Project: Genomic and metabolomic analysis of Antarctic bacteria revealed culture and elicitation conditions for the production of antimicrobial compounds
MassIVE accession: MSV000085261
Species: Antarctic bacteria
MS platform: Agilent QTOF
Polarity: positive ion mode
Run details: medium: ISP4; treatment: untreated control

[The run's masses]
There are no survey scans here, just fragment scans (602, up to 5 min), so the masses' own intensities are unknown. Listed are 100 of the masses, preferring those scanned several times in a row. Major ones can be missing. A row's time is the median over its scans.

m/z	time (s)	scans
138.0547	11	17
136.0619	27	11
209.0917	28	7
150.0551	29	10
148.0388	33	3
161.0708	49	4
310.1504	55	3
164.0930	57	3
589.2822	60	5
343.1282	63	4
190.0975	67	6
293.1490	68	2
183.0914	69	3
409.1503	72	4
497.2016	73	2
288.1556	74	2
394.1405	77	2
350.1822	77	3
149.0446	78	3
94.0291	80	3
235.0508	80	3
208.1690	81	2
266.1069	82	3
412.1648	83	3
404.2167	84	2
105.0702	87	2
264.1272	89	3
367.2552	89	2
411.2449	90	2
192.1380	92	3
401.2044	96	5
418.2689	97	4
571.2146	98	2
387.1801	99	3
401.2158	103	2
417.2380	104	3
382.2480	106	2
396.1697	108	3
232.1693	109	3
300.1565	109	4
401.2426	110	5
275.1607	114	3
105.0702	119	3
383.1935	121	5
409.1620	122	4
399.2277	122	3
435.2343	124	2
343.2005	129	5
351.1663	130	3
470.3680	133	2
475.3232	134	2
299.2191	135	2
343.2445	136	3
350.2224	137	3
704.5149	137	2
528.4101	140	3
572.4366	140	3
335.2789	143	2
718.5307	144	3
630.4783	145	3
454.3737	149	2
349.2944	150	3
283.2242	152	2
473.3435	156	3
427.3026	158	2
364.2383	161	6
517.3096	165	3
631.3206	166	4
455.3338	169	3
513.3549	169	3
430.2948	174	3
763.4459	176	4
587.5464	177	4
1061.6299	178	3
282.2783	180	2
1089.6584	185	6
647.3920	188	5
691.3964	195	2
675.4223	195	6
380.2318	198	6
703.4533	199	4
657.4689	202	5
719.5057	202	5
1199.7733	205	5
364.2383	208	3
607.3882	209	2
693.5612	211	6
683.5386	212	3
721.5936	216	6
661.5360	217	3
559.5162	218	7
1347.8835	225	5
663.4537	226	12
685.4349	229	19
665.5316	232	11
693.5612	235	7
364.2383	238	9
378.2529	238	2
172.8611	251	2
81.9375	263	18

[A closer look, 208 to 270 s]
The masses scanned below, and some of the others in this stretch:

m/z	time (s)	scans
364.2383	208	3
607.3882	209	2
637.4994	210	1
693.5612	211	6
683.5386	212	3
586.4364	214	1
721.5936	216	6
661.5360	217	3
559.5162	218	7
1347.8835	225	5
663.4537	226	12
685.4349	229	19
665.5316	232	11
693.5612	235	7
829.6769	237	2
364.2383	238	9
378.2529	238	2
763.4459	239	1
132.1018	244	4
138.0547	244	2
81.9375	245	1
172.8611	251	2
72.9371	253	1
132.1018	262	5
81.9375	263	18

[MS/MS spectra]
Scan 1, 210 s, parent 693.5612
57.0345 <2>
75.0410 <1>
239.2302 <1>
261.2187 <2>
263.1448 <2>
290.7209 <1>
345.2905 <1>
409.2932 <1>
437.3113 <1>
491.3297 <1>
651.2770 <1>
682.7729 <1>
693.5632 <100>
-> Ion formula probably C40H78NaO7+. This scan alone may not settle the call.

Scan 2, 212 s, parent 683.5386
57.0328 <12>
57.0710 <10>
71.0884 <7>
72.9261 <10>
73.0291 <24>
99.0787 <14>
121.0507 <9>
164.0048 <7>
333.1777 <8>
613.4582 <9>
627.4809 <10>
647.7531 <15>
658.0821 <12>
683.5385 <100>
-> Mass differences fit C4H8 to 627.4809. By mass alone: 73.0291 C3H5O2+, 57.0710 C4H9+, 57.0328 C3H5O+.

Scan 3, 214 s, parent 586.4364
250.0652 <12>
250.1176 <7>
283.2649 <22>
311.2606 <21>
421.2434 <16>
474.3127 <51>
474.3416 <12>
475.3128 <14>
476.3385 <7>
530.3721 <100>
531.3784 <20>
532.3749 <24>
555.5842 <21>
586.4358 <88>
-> Likely formula C36H60NO3P ([M+H]+, ion C36H61NO3P+). Class: Benzene and substituted derivatives. This scan alone may not settle the call.
Possible structures for C36H60NO3P [M+H]+ (probability):
CCCCN(CCCC)P(=O)(Oc1ccc(C(C)(C)C)cc1C(C)(C)C)Oc1ccc(C(C)(C)C)cc1C(C)(C)C (in silico), p=9%
CC(C)(C)c1cc(C(C)(C)C)c(OP(N)(=O)Oc2c(C(C)(C)C)cc(C(C)(C)C)cc2C(C)(C)C)c(C(C)(C)C)c1 (in silico), p=3%
not listed, p=88%
Assigned peaks:
474.3127 = C28H45NO3P+
530.3721 = C32H53NO3P+ loss of C4H8
586.4358 = C36H61NO3P+ (precursor)

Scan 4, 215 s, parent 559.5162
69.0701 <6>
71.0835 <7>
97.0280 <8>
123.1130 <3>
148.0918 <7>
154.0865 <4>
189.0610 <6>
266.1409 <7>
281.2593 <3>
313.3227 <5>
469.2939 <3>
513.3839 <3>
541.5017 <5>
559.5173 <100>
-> Ion formula C34H68N2NaO2+; adduct and structure open. This ion alone may not settle the call.

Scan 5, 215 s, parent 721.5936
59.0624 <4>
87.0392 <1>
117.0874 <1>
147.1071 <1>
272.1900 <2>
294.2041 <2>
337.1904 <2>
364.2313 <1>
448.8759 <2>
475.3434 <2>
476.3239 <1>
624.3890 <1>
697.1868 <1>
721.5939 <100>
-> Ion formula probably C51H77O2+. This scan alone may not settle the call.

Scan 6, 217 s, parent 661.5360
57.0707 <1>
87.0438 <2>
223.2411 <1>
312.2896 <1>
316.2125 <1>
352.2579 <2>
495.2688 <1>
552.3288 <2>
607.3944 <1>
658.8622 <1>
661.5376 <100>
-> Ion formula probably C39H74NaO6+. This scan alone may not settle the call.
Assigned peaks:
57.0707 = C4H9+
87.0438 = C4H7O2+
223.2411 = C16H31+
661.5376 = C39H74NaO6+ (precursor)

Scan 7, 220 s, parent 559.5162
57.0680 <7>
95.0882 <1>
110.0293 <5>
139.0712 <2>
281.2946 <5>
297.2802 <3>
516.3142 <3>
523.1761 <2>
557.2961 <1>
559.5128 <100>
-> Likely formula C34H68N2O2 ([M+Na]+, ion C34H68N2NaO2+). This ion alone may not settle the call.
Assigned peaks:
57.0680 = C4H9+
139.0712 = C6H12NaO2+
281.2946 = C18H37N2+
297.2802 = C19H37O2+
559.5128 = C34H68N2NaO2+ (precursor)

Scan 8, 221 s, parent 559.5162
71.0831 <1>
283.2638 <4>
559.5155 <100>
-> Likely formula C34H68N2O2 ([M+Na]+, ion C34H68N2NaO2+). Class: Fatty Acyls. This ion alone may not settle the call.
Assigned peaks:
283.2638 = C18H35O2+
559.5155 = C34H68N2NaO2+ (precursor)

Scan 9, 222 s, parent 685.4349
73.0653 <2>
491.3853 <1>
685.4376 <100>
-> Likely formula C42H63O4P ([M+Na]+, ion C42H63NaO4P+). This ion alone may not settle the call.
Assigned peaks:
73.0653 = C4H9O+
685.4376 = C42H63NaO4P+ (precursor)

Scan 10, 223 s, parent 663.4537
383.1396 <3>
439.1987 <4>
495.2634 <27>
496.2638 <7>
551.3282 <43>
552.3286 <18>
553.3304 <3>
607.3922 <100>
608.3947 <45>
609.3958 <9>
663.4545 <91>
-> Appears at about the same time as scan 9, and together they fit one molecule, C42H63O4P, as [M+Na]+ there and [M+H]+ here. C42H63O4P, seen as [M+H]+. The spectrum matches Tris(2,4-di-tert-butylphenyl)phosphate, CC(C)(C)c1ccc(OP(=O)(Oc2ccc(C(C)(C)C)cc2C(C)(C)C)Oc2ccc(C(C)(C)C)cc2C(C)(C)C)c(C(C)(C)C)c1 (MSI level 2). Class: Organic phosphoric acids and derivatives.
Assigned peaks:
383.1396 = C22H24O4P+
495.2634 = C30H40O4P+
551.3282 = C34H48O4P+
607.3922 = C38H56O4P+ loss of C4H8
663.4545 = C42H64O4P+ (precursor)

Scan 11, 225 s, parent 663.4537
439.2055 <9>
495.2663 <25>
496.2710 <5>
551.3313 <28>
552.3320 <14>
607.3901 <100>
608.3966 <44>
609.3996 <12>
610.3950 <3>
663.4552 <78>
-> Appears at about the same time as scan 9, and the two masses fit one molecule, C42H63O4P, as [M+Na]+ there and [M+H]+ here. Putatively Tris(2,4-di-tert-butylphenyl)phosphate (C42H63O4P, [M+H]+): CC(C)(C)c1ccc(OP(=O)(Oc2ccc(C(C)(C)C)cc2C(C)(C)C)Oc2ccc(C(C)(C)C)cc2C(C)(C)C)c(C(C)(C)C)c1. (Organic phosphoric acids and derivatives).
Assigned peaks:
439.2055 = C26H32O4P+
495.2663 = C30H40O4P+
551.3313 = C34H48O4P+
607.3901 = C38H56O4P+ loss of C4H8
663.4552 = C42H64O4P+ (precursor)

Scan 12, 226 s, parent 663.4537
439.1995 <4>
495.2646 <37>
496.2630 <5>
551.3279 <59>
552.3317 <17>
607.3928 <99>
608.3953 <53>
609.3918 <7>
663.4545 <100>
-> Comes out with scan 9, and the two masses fit one molecule, C42H63O4P, as [M+Na]+ there and [M+H]+ here. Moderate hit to Tris(2,4-di-tert-butylphenyl)phosphate, CC(C)(C)c1ccc(OP(=O)(Oc2ccc(C(C)(C)C)cc2C(C)(C)C)Oc2ccc(C(C)(C)C)cc2C(C)(C)C)c(C(C)(C)C)c1; C42H63O4P as [M+H]+. The formula is firmer than the structure.
Assigned peaks:
439.1995 = C26H32O4P+
495.2646 = C30H40O4P+
551.3279 = C34H48O4P+
607.3928 = C38H56O4P+ loss of C4H8
663.4545 = C42H64O4P+ (precursor)

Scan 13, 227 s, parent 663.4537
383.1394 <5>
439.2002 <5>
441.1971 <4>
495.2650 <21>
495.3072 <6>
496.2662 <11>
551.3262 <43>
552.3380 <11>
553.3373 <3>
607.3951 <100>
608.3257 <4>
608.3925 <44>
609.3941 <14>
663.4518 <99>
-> Comes out with scan 9, and together they fit one molecule, C42H63O4P, as [M+Na]+ there and [M+H]+ here. [M+H]+ of Tris(2,4-di-tert-butylphenyl)phosphate (C42H63O4P); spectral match. CC(C)(C)c1ccc(OP(=O)(Oc2ccc(C(C)(C)C)cc2C(C)(C)C)Oc2ccc(C(C)(C)C)cc2C(C)(C)C)c(C(C)(C)C)c1 Stereochemistry is not determined. Class: Organic phosphoric acids and derivatives.
Assigned peaks:
383.1394 = C22H24O4P+
439.2002 = C26H32O4P+
495.2650 = C30H40O4P+
551.3262 = C34H48O4P+
553.3373 = C34H50O4P+
607.3951 = C38H56O4P+ loss of C4H8
663.4518 = C42H64O4P+ (precursor)

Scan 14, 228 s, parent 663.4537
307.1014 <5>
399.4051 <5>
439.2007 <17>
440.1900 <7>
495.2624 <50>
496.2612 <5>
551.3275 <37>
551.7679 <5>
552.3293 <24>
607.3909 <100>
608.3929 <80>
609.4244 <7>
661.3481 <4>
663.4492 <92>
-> Appears at about the same time as scan 9, and the two masses fit one molecule, C42H63O4P, as [M+Na]+ there and [M+H]+ here. C42H63O4P, [M+H]+: Tris(2,4-di-tert-butylphenyl)phosphate or an isomer (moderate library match). CC(C)(C)c1ccc(OP(=O)(Oc2ccc(C(C)(C)C)cc2C(C)(C)C)Oc2ccc(C(C)(C)C)cc2C(C)(C)C)c(C(C)(C)C)c1. (Organic phosphoric acids and derivatives).
Assigned peaks:
439.2007 = C26H32O4P+
551.3275 = C34H48O4P+
607.3909 = C38H56O4P+ loss of C4H8
663.4492 = C42H64O4P+ (precursor)

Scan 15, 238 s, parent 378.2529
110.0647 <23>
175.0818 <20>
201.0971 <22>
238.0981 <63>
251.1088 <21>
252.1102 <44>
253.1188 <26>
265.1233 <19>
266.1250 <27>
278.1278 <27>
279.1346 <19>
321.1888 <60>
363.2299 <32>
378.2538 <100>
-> Ion formula probably C24H32N3O+. This scan alone may not settle the call.

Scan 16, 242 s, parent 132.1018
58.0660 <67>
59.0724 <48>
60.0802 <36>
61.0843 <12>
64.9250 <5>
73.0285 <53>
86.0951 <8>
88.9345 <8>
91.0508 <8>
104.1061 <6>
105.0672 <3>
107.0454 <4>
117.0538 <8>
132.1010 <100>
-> Ion formula C6H14NO2+; adduct and structure open. Class: Organonitrogen compounds.
Possible structures for C6H13NO2 [M+H]+ (probability):
Beta-alanine betaine, C[N+](C)(C)CCC(=O)[O-], p=52%
not listed, p=48%
Assigned peaks:
58.0660 = C3H8N+ loss of C3H6O2
60.0802 = C3H10N+ loss of C3H4O2
73.0285 = C3H5O2+ loss of C3H9N
86.0951 = C5H12N+ loss of CH2O2
104.1061 = C5H14NO+ loss of CO
132.1010 = C6H14NO2+ (precursor)

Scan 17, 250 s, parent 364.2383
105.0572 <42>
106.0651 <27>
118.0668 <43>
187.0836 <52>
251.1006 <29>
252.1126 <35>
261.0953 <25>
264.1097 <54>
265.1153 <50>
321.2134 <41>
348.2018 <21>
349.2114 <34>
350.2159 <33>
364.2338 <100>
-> Ion formula probably C23H30N3O+. This scan alone may not settle the call. Some main peaks are unassigned, so the spectrum may be mixed.

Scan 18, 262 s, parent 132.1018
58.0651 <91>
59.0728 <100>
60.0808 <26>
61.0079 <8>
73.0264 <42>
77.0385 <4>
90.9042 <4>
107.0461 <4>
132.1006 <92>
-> Ion formula C6H14NO2+; adduct and structure open. Class: Organonitrogen compounds.
Possible structures for C6H13NO2 [M+H]+ (probability):
Beta-alanine betaine, C[N+](C)(C)CCC(=O)[O-], p=53%
not listed, p=47%
Assigned peaks:
58.0651 = C3H8N+ loss of C3H6O2
60.0808 = C3H10N+ loss of C3H4O2
132.1006 = C6H14NO2+ (precursor)

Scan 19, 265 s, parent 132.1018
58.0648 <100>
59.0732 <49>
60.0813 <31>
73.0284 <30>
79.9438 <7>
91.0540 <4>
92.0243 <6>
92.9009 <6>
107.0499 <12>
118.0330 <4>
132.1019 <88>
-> Ion formula C6H14NO2+; adduct and structure open. Class: Organonitrogen compounds.
Possible structures for C6H13NO2 [M+H]+ (probability):
Beta-alanine betaine, C[N+](C)(C)CCC(=O)[O-], p=52%
not listed, p=48%
Assigned peaks:
58.0648 = C3H8N+ loss of C3H6O2
60.0813 = C3H10N+ loss of C3H4O2
73.0284 = C3H5O2+ loss of C3H9N
132.1019 = C6H14NO2+ (precursor)

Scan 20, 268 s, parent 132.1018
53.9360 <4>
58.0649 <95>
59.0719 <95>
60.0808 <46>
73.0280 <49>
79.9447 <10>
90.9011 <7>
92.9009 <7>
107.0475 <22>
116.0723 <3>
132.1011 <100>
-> Ion formula C6H14NO2+; adduct and structure open. Class: Organonitrogen compounds.
Possible structures for C6H13NO2 [M+H]+ (probability):
Beta-alanine betaine, C[N+](C)(C)CCC(=O)[O-], p=52%
not listed, p=48%
Assigned peaks:
58.0649 = C3H8N+ loss of C3H6O2
60.0808 = C3H10N+ loss of C3H4O2
73.0280 = C3H5O2+ loss of C3H9N
132.1011 = C6H14NO2+ (precursor)

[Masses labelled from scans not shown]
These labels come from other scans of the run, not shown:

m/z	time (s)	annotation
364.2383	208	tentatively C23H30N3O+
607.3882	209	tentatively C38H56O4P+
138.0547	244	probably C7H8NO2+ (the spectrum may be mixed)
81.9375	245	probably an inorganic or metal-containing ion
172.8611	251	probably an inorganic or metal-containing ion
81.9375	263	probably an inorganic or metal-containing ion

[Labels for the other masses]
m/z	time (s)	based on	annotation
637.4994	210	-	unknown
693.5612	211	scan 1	tentatively C40H78NaO7+
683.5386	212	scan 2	unknown
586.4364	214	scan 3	probably C36H60NO3P [M+H]+
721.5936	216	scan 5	tentatively C51H77O2+
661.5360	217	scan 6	tentatively C39H74NaO6+
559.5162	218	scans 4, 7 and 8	probably C34H68N2O2 [M+Na]+
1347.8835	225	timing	probably [2M+Na]+ of the molecule that gives 663.4537 (putatively Tris(2,4-di-tert-butylphenyl)phosphate), usually a lab contaminant
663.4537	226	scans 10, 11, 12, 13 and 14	putatively Tris(2,4-di-tert-butylphenyl)phosphate, C42H63O4P [M+H]+, usually a lab contaminant
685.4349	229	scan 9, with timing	probably [M+Na]+ of the molecule that gives 663.4537 (putatively Tris(2,4-di-tert-butylphenyl)phosphate), usually a lab contaminant
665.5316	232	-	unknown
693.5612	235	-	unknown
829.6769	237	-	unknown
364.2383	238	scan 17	tentatively C23H30N3O+ (the spectrum may be mixed)
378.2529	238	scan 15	tentatively C24H32N3O+
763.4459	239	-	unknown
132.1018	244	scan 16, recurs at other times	C6H14NO2+ (perhaps background, or a peak's tail)
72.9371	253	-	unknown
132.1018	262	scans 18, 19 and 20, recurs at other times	C6H14NO2+ (perhaps background, or a peak's tail)

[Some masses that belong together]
- At 226 s, 3 masses probably come from one molecule, putatively Tris(2,4-di-tert-butylphenyl)phosphate (C42H63O4P), usually a lab contaminant: 663.4537 [M+H]+, 685.4349 [M+Na]+ and 1347.8835 [2M+Na]+.